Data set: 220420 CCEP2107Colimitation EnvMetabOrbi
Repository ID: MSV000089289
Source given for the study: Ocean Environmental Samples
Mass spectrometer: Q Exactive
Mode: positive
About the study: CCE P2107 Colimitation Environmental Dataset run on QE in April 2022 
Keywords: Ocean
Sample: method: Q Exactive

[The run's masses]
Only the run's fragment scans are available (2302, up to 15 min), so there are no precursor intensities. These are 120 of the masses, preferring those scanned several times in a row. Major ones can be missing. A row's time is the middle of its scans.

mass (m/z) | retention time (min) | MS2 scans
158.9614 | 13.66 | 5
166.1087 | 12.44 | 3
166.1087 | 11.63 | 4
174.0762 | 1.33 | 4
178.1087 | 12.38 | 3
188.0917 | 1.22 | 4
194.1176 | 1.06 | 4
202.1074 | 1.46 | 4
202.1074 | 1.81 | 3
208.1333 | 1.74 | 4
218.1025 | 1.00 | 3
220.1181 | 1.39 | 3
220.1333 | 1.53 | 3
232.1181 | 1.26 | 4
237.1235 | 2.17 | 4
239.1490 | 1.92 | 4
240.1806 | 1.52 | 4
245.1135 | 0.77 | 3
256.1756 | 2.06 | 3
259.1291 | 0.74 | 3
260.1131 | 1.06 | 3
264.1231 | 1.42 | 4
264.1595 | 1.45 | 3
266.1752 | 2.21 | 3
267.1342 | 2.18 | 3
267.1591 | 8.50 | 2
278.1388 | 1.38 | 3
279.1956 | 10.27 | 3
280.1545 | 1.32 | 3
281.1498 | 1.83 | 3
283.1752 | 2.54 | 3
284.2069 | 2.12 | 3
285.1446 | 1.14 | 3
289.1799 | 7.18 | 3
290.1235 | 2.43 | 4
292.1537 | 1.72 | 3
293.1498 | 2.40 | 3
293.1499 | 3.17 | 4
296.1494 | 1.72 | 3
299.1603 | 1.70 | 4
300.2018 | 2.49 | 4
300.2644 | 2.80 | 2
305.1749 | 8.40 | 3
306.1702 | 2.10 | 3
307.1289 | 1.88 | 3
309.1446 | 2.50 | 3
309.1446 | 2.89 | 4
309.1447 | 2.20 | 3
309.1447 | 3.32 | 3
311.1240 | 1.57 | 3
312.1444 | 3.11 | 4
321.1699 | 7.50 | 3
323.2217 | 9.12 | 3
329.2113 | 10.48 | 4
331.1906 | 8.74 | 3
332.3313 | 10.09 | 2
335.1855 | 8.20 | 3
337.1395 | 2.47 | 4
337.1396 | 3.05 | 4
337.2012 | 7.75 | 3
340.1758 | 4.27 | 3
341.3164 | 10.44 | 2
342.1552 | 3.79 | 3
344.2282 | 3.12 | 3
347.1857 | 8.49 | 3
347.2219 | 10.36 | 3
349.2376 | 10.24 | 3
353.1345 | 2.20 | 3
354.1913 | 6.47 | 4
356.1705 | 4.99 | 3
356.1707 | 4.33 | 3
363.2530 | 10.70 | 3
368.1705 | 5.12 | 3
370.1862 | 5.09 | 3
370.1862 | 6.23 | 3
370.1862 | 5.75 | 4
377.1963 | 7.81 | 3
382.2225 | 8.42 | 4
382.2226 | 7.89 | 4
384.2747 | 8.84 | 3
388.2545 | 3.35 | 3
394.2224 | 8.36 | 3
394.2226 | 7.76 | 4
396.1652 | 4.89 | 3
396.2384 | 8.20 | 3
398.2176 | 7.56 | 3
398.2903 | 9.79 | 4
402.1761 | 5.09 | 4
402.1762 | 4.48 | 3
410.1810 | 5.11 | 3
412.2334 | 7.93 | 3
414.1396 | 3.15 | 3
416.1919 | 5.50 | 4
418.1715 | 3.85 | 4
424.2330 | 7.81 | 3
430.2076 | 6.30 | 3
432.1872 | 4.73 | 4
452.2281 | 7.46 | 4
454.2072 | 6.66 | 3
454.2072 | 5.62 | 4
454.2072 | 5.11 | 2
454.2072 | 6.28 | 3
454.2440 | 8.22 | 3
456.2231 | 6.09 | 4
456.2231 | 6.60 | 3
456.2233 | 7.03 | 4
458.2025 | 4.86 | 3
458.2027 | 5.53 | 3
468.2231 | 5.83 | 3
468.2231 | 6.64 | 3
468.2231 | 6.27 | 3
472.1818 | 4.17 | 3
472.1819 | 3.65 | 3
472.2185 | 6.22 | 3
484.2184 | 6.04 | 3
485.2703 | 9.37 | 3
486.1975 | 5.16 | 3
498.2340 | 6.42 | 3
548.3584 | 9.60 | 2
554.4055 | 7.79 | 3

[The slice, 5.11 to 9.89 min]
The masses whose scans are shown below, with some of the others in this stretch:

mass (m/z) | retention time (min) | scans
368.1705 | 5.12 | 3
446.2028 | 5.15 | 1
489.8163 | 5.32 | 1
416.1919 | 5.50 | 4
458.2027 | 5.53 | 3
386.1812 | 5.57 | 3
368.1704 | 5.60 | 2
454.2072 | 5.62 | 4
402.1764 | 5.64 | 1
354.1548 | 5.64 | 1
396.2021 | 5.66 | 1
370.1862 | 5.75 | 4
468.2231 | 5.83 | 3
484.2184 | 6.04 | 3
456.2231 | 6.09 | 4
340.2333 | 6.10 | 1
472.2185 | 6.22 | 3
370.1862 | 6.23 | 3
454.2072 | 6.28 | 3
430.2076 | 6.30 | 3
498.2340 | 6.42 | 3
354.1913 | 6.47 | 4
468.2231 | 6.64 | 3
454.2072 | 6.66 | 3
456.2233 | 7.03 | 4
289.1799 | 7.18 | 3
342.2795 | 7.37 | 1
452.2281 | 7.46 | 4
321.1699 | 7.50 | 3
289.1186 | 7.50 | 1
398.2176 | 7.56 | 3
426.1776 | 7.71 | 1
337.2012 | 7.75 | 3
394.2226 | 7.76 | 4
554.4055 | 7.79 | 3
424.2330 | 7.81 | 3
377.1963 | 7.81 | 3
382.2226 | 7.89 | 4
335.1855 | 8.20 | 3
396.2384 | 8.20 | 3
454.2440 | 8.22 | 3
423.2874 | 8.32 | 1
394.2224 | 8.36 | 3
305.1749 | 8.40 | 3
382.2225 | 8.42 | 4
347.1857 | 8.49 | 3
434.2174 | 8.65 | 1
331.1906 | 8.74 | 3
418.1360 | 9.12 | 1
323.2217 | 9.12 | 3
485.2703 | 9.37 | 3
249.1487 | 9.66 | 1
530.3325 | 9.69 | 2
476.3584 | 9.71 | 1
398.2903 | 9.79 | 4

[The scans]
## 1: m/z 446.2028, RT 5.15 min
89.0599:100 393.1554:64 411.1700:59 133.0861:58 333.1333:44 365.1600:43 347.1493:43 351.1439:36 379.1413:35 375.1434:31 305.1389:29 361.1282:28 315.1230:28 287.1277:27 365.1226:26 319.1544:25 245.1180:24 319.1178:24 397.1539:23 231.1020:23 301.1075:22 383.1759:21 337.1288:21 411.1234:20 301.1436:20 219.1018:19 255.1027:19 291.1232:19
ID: Ion C20H32NO10+, likely [M+NH4]+ of C20H28O10; structure open.
Peak formulas, by exact mass: 89.0599: C4H9O2+; 133.0861: C6H13O3+; 219.1018: C13H15O3+; 231.1020: C14H15O3+; 245.1180: C15H17O3+; 287.1277: C17H19O4+; 301.1075: C17H17O5+; 301.1436: C18H21O4+; 305.1389: C17H21O5+; 315.1230: C18H19O5+; 319.1178: C17H19O6+; 319.1544: C18H23O5+; 333.1333: C18H21O6+; 337.1288: C17H21O7+; 347.1493: C19H23O6+; 351.1439: C18H23O7+; 361.1282: C19H21O7+; 365.1226: C18H21O8+; 365.1600: C19H25O7+; 375.1434: C20H23O7+; 393.1554: C20H25O8+ (loss of 2 H2O + NH3)

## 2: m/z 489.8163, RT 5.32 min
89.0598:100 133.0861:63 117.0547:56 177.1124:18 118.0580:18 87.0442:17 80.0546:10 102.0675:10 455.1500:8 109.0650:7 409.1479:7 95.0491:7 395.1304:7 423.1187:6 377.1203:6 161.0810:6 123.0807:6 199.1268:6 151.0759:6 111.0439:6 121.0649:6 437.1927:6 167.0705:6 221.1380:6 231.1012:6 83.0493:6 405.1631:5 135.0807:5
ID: By mass alone: 167.0705 C9H11O3+, 161.0810 C7H13O4+, 151.0759 C9H11O2+, 135.0807 C9H11O+, 133.0861 C6H13O3+, 123.0807 C8H11O+, 121.0649 C8H9O+, 117.0547 C5H9O3+, 111.0439 C6H7O2+, 109.0650 C7H9O+, 95.0491 C6H7O+, 89.0598 C4H9O2+, 87.0442 C4H7O2+, 83.0493 C5H7O+.

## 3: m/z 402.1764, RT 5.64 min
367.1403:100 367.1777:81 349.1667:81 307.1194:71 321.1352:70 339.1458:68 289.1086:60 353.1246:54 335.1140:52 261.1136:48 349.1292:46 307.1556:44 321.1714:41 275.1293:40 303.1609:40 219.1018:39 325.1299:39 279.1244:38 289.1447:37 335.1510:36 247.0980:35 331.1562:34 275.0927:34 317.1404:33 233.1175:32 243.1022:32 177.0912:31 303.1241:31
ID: Ion C18H28NO9+, likely [M+NH4]+ of C18H24O9; structure open.

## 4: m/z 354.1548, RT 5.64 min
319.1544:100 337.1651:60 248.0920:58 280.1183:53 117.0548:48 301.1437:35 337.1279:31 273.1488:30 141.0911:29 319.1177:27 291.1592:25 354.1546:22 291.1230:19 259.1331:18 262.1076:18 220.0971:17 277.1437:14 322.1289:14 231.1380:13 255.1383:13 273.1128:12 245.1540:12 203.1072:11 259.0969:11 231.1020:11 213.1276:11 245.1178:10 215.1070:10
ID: The ion is C17H24NO7+.
Peak formulas, by exact mass: 117.0548: C5H9O3+; 141.0911: C8H13O2+; 203.1072: C13H15O2+; 213.1276: C15H17O+; 215.1070: C14H15O2+; 220.0971: C12H14NO3+; 231.1020: C14H15O3+; 231.1380: C15H19O2+; 245.1178: C15H17O3+; 245.1540: C16H21O2+; 248.0920: C13H14NO4+; 259.0969: C15H15O4+; 259.1331: C16H19O3+ (loss of CH5NO4); 262.1076: C14H16NO4+ (loss of C3H8O3); 273.1128: C16H17O4+; 277.1437: C16H21O4+ (loss of CH3NO3); 280.1183: C14H18NO5+ (loss of C3H6O2); 291.1230: C16H19O5+ (loss of CH5NO2); 319.1177: C17H19O6+ (loss of H2O + NH3); 322.1289: C16H20NO6+ (loss of CH4O); 337.1279: C17H21O7+ (loss of NH3); 354.1546: C17H24NO7+ precursor

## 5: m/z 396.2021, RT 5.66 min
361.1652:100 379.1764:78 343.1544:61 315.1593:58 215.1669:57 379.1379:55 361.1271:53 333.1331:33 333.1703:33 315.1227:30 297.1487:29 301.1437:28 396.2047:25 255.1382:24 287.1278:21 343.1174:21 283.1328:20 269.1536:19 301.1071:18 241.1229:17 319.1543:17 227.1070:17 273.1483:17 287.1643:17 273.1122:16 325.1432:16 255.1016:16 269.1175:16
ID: The ion is C20H30NO7+.
Peak formulas, by exact mass: 215.1669: C15H21N+•; 255.1382: C17H19O2+; 269.1175: C17H17O3+; 269.1536: C18H21O2+; 273.1483: C17H21O3+; 283.1328: C18H19O3+; 287.1278: C17H19O4+; 287.1643: C18H23O3+; 297.1487: C19H21O3+; 301.1071: C17H17O5+; 301.1437: C18H21O4+; 315.1227: C18H19O5+; 315.1593: C19H23O4+; 319.1543: C18H23O5+ (loss of C2H7NO2); 325.1432: C20H21O4+; 333.1331: C18H21O6+; 333.1703: C19H25O5+ (loss of CH5NO2); 343.1544: C20H23O5+ (loss of 2 H2O + NH3); 361.1652: C20H25O6+ (loss of H2O + NH3); 379.1764: C20H27O7+ (loss of NH3); 396.2047: C20H30NO7+ precursor

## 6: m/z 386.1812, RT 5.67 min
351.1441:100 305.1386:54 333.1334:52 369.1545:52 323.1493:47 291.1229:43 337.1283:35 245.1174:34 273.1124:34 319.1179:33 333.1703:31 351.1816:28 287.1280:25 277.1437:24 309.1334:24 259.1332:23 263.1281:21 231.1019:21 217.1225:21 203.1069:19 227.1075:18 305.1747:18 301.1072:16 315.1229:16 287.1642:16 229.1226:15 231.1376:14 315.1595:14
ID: Ion C18H28NO8+, likely [M+NH4]+ of C18H24O8; structure open.
Peak formulas, by exact mass: 203.1069: C13H15O2+; 217.1225: C14H17O2+; 227.1075: C15H15O2+; 229.1226: C15H17O2+; 231.1376: C15H19O2+; 245.1174: C15H17O3+; 259.1332: C16H19O3+; 263.1281: C15H19O4+; 273.1124: C16H17O4+; 277.1437: C16H21O4+; 287.1280: C17H19O4+; 291.1229: C16H19O5+; 301.1072: C17H17O5+; 305.1386: C17H21O5+; 309.1334: C16H21O6+ (loss of C2H7NO2); 315.1229: C18H19O5+; 319.1179: C17H19O6+; 323.1493: C17H23O6+ (loss of CH5NO2); 333.1334: C18H21O6+ (loss of 2 H2O + NH3); 337.1283: C17H21O7+; 351.1441: C18H23O7+ (loss of H2O + NH3); 369.1545: C18H25O8+ (loss of NH3)

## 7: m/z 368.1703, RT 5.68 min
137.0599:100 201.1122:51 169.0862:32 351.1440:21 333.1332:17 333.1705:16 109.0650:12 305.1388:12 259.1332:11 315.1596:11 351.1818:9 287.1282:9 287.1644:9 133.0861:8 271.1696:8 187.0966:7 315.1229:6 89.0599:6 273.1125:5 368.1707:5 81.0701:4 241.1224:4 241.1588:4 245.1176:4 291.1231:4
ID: The ion is C18H26NO7+.
Peak formulas, by exact mass: 81.0701: C6H9+; 89.0599: C4H9O2+; 109.0650: C7H9O+; 133.0861: C6H13O3+; 137.0599: C8H9O2+; 169.0862: C9H13O3+; 187.0966: C9H15O4+; 201.1122: C10H17O4+; 241.1224: C16H17O2+; 241.1588: C17H21O+; 245.1176: C15H17O3+; 259.1332: C16H19O3+; 273.1125: C16H17O4+; 287.1282: C17H19O4+; 291.1231: C16H19O5+ (loss of C2H7NO2); 305.1388: C17H21O5+ (loss of CH5NO2); 315.1229: C18H19O5+ (loss of 2 H2O + NH3); 333.1332: C18H21O6+ (loss of H2O + NH3); 351.1440: C18H23O7+ (loss of NH3); 368.1707: C18H26NO7+ precursor

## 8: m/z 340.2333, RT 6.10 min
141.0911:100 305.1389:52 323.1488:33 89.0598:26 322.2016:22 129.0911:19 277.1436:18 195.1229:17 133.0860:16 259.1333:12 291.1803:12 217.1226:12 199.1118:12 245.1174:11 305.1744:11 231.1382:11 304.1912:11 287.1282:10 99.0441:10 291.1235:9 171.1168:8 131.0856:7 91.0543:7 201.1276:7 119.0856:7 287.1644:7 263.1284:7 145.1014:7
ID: Ion C15H34NO7+, likely [M+NH4]+ of C15H30O7; structure open.

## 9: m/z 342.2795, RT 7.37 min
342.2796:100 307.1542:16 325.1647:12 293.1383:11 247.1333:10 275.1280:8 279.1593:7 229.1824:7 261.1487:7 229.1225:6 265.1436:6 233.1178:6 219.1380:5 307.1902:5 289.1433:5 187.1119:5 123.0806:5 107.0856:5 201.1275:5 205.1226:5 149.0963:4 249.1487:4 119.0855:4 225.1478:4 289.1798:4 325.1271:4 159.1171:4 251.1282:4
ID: By mass alone: 159.1171 C12H15+, 149.0963 C10H13O+, 123.0806 C8H11O+, 119.0855 C9H11+, 107.0856 C8H11+.

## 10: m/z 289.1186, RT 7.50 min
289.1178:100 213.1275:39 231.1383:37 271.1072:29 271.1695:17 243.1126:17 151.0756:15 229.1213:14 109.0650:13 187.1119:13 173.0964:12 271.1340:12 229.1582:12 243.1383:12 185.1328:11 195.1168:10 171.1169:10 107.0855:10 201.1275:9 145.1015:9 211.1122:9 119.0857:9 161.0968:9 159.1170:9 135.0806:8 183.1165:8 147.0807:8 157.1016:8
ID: Ion C15H17N2O4+, likely [M+H]+ of C15H16N2O4; structure open.
Peak formulas, by exact mass: 107.0855: C8H11+; 109.0650: C7H9O+; 119.0857: C9H11+; 135.0806: C9H11O+; 145.1015: C11H13+; 147.0807: C10H11O+; 151.0756: C9H11O2+; 157.1016: C12H13+; 159.1170: C12H15+; 161.0968: C11H13O+; 171.1169: C13H15+; 173.0964: C12H13O+; 183.1165: C14H15+; 185.1328: C14H17+; 187.1119: C13H15O+; 201.1275: C14H17O+ (loss of CN2O3); 243.1126: C14H15N2O2+ (loss of CH2O2); 271.1072: C15H15N2O3+ (loss of H2O); 289.1178: C15H17N2O4+ precursor

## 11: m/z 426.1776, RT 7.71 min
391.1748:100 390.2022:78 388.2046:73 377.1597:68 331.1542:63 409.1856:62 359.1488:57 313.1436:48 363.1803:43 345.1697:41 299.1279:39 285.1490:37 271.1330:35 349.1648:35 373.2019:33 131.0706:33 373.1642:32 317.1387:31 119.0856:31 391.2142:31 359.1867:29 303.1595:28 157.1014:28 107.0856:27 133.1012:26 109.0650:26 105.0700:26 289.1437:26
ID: Neutral losses: HCl to 390.2022. By mass alone: 157.1014 C12H13+, 133.1012 C10H13+, 131.0706 C6H11O3+, 119.0856 C9H11+, 109.0650 C7H9O+, 107.0856 C8H11+, 105.0700 C8H9+.

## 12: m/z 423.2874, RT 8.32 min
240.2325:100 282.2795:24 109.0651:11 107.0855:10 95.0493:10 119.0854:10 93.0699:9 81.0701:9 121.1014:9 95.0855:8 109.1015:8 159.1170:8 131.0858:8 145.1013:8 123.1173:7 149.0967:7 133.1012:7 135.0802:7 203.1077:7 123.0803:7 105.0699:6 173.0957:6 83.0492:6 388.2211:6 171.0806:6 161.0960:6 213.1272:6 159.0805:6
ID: Ion formula probably C20H43N2O5S+. This ion alone may not settle the call.
Peak formulas, by exact mass: 81.0701: C6H9+; 83.0492: C5H7O+; 93.0699: C7H9+; 95.0493: C6H7O+; 95.0855: C7H11+; 105.0699: C8H9+; 107.0855: C8H11+; 109.0651: C7H9O+; 109.1015: C8H13+; 119.0854: C9H11+; 121.1014: C9H13+; 123.0803: C8H11O+; 123.1173: C9H15+; 131.0858: C10H11+; 133.1012: C10H13+; 135.0802: C9H11O+; 145.1013: C11H13+; 149.0967: C10H13O+; 159.0805: C11H11O+; 159.1170: C12H15+; 161.0960: C11H13O+; 171.0806: C12H11O+; 173.0957: C12H13O+; 203.1077: C13H15O2+; 213.1272: C15H17O+; 240.2325: C15H30NO+; 282.2795: C18H36NO+

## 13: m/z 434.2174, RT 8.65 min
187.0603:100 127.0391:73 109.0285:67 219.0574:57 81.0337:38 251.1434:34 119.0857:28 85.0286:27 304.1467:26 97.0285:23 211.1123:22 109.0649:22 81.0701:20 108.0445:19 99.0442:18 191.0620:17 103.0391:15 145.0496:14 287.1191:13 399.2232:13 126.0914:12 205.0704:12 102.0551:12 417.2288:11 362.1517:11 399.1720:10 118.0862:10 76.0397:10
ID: Ion formula probably C23H32NO7+.
Peak formulas, by exact mass: 81.0337: C5H5O+; 81.0701: C6H9+; 85.0286: C4H5O2+; 97.0285: C5H5O2+; 99.0442: C5H7O2+; 103.0391: C4H7O3+; 109.0285: C6H5O2+; 109.0649: C7H9O+; 119.0857: C9H11+; 127.0391: C6H7O3+; 145.0496: C6H9O4+; 187.0603: C8H11O5+; 205.0704: C8H13O6+; 211.1123: C15H15O+; 251.1434: C18H19O+; 304.1467: C21H20O2+•; 362.1517: C23H22O4+•

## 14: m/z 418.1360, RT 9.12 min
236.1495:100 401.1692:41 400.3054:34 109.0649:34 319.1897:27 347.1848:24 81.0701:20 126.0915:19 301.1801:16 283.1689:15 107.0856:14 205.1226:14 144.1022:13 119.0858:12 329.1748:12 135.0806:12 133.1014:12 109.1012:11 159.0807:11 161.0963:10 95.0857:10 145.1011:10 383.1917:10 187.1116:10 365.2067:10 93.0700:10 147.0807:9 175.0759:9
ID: By mass alone: 145.1011 C11H13+, 144.1022 C7H14NO2+, 135.0806 C9H11O+, 133.1014 C10H13+, 126.0915 C7H12NO+, 119.0858 C9H11+, 109.1012 C8H13+, 109.0649 C7H9O+, 107.0856 C8H11+, 95.0857 C7H11+, 93.0700 C7H9+, 81.0701 C6H9+.

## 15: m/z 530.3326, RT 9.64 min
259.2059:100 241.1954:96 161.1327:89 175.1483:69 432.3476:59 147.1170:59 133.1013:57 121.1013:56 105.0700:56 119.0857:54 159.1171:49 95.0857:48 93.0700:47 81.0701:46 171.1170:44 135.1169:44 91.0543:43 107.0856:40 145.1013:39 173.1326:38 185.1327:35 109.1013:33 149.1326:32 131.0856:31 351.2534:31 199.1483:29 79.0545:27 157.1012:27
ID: Ion C27H48NO9+, likely [M+NH4]+ of C27H44O9; structure open.
Peak formulas, by exact mass: 79.0545: C6H7+; 81.0701: C6H9+; 91.0543: C7H7+; 93.0700: C7H9+; 95.0857: C7H11+; 105.0700: C8H9+; 107.0856: C8H11+; 109.1013: C8H13+; 119.0857: C9H11+; 121.1013: C9H13+; 131.0856: C10H11+; 133.1013: C10H13+; 135.1169: C10H15+; 145.1013: C11H13+; 147.1170: C11H15+; 149.1326: C11H17+; 157.1012: C12H13+; 159.1171: C12H15+; 161.1327: C12H17+; 171.1170: C13H15+; 173.1326: C13H17+; 175.1483: C13H19+; 185.1327: C14H17+; 199.1483: C15H19+; 241.1954: C18H25+; 259.2059: C18H27O+; 351.2534: C21H35O4+

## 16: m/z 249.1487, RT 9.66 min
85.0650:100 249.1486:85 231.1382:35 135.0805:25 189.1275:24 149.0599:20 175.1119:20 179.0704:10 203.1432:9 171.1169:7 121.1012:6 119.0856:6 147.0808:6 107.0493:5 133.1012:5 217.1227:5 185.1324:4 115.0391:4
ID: The ion is C15H21O3+.
Peak formulas, by exact mass: 85.0650: C5H9O+; 107.0493: C7H7O+; 115.0391: C5H7O3+; 119.0856: C9H11+; 121.1012: C9H13+; 133.1012: C10H13+; 135.0805: C9H11O+; 147.0808: C10H11O+; 149.0599: C9H9O2+; 171.1169: C13H15+ (loss of C2H6O3); 175.1119: C12H15O+ (loss of C3H6O2); 179.0704: C10H11O3+ (loss of C5H10); 185.1324: C14H17+ (loss of CH2O2 + H2O); 189.1275: C13H17O+ (loss of C2H4O2); 203.1432: C14H19O+ (loss of CH2O2); 217.1227: C14H17O2+ (loss of CH4O); 231.1382: C15H19O2+ (loss of H2O); 249.1486: C15H21O3+ precursor

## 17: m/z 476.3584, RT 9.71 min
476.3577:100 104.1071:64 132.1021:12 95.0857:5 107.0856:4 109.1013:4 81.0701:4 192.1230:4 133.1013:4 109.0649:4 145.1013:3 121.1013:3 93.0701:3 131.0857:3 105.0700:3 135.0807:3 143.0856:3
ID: Ion formula probably C25H50NO7+.
Peak formulas, by exact mass: 81.0701: C6H9+; 93.0701: C7H9+; 95.0857: C7H11+; 104.1071: C5H14NO+; 105.0700: C8H9+; 107.0856: C8H11+; 109.0649: C7H9O+; 109.1013: C8H13+; 121.1013: C9H13+; 131.0857: C10H11+; 132.1021: C6H14NO2+; 133.1013: C10H13+; 135.0807: C9H11O+; 143.0856: C11H11+; 145.1013: C11H13+; 192.1230: C8H18NO4+; 476.3577: C25H50NO7+ precursor
Possible structures for C25H49NO7 [M+H]+ (probability): CCCCCCCCCCCCCCC(=O)OCC(O)COC(OCC[N+](C)(C)C)C(=O)[O-]: 0.27; something else: 0.73

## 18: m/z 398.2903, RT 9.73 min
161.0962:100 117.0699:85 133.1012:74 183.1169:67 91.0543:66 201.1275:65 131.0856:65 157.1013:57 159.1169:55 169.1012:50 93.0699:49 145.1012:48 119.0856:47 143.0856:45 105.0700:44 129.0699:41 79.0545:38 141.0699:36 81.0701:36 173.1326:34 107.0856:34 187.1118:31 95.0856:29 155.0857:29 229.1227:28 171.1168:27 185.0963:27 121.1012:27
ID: Ion C22H40NO5+, likely [M+NH4]+ of C22H36O5; structure open.
Peak formulas, by exact mass: 79.0545: C6H7+; 81.0701: C6H9+; 91.0543: C7H7+; 93.0699: C7H9+; 95.0856: C7H11+; 105.0700: C8H9+; 107.0856: C8H11+; 117.0699: C9H9+; 119.0856: C9H11+; 121.1012: C9H13+; 129.0699: C10H9+; 131.0856: C10H11+; 133.1012: C10H13+; 141.0699: C11H9+; 143.0856: C11H11+; 145.1012: C11H13+; 155.0857: C12H11+; 157.1013: C12H13+; 159.1169: C12H15+; 161.0962: C11H13O+; 169.1012: C13H13+; 171.1168: C13H15+; 173.1326: C13H17+; 183.1169: C14H15+; 185.0963: C13H13O+; 187.1118: C13H15O+; 201.1275: C14H17O+

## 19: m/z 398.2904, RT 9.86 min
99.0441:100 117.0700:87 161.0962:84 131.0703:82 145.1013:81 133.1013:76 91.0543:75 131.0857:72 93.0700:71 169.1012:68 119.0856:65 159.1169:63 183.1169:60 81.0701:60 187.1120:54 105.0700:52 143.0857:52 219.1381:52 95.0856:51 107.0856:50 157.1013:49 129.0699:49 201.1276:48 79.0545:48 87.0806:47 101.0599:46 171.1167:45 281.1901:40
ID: Ion C22H40NO5+, likely [M+NH4]+ of C22H36O5; structure open.
Peak formulas, by exact mass: 79.0545: C6H7+; 81.0701: C6H9+; 87.0806: C5H11O+; 91.0543: C7H7+; 93.0700: C7H9+; 95.0856: C7H11+; 99.0441: C5H7O2+; 101.0599: C5H9O2+; 105.0700: C8H9+; 107.0856: C8H11+; 117.0700: C9H9+; 119.0856: C9H11+; 129.0699: C10H9+; 131.0703: C6H11O3+; 131.0857: C10H11+; 133.1013: C10H13+; 143.0857: C11H11+; 145.1013: C11H13+; 157.1013: C12H13+; 159.1169: C12H15+; 161.0962: C11H13O+; 169.1012: C13H13+; 171.1167: C13H15+; 183.1169: C14H15+; 187.1120: C13H15O+; 201.1276: C14H17O+; 281.1901: C20H25O+

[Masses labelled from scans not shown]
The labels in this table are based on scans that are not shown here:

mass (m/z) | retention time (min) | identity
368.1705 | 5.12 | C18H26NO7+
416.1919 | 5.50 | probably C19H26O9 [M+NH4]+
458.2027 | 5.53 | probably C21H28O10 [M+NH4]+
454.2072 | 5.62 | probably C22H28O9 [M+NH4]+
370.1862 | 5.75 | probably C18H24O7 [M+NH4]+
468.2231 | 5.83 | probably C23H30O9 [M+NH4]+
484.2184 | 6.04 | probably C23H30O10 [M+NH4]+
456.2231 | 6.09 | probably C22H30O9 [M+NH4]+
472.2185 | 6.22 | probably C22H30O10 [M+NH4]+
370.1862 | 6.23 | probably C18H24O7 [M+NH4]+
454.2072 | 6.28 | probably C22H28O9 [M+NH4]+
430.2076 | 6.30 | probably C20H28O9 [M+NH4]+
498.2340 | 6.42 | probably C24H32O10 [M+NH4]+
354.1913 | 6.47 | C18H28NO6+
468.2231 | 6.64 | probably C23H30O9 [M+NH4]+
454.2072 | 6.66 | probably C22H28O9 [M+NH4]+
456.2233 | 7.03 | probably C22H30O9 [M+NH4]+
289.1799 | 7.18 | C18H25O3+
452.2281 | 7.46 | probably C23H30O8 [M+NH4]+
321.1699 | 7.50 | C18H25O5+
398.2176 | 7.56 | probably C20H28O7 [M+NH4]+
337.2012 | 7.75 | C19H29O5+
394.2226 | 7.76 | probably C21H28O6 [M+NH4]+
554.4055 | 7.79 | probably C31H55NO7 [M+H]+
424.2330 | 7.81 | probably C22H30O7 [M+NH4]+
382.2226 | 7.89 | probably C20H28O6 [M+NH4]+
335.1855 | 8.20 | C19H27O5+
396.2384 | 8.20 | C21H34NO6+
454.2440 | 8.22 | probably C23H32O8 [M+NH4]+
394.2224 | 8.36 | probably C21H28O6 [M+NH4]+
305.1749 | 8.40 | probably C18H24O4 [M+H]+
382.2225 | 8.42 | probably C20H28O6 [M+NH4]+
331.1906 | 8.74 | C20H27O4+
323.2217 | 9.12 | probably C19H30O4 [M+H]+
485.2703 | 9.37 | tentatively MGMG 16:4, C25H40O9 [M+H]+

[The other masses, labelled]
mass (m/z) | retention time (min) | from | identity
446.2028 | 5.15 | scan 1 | probably C20H28O10 [M+NH4]+
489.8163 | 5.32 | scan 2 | unknown
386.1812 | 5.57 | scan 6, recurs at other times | probably C18H24O8 [M+NH4]+ (perhaps background, or a peak's tail)
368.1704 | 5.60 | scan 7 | C18H26NO7+
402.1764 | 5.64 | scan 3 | probably C18H24O9 [M+NH4]+
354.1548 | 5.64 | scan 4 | C17H24NO7+
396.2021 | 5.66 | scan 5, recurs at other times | C20H30NO7+ (perhaps background, or a peak's tail)
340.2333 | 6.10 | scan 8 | probably C15H30O7 [M+NH4]+
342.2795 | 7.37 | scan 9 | unknown
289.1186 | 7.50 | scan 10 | probably C15H16N2O4 [M+H]+
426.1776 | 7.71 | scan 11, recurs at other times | unknown (perhaps background, or a peak's tail)
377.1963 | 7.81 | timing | probably [M+H]+ of the molecule that gives 394.2226 (C21H28O6)
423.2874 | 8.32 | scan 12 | tentatively C20H43N2O5S+
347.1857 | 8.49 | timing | probably [M+H-H2O]+ of the molecule that gives 382.2225 (C20H28O6)
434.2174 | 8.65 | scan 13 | tentatively C23H32NO7+
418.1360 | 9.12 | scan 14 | unknown
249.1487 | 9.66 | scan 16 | C15H21O3+
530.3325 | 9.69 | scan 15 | probably C27H44O9 [M+NH4]+
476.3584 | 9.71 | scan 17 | tentatively C25H50NO7+
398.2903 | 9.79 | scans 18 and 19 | probably C22H36O5 [M+NH4]+

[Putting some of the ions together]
- At 7.76 min, 2 masses probably come from one molecule, C21H28O6: 394.2226 [M+NH4]+ and 377.1963 [M+H]+.
- At 8.42 min, 2 masses probably come from one molecule, C20H28O6: 382.2225 [M+NH4]+ and 347.1857 [M+H-H2O]+.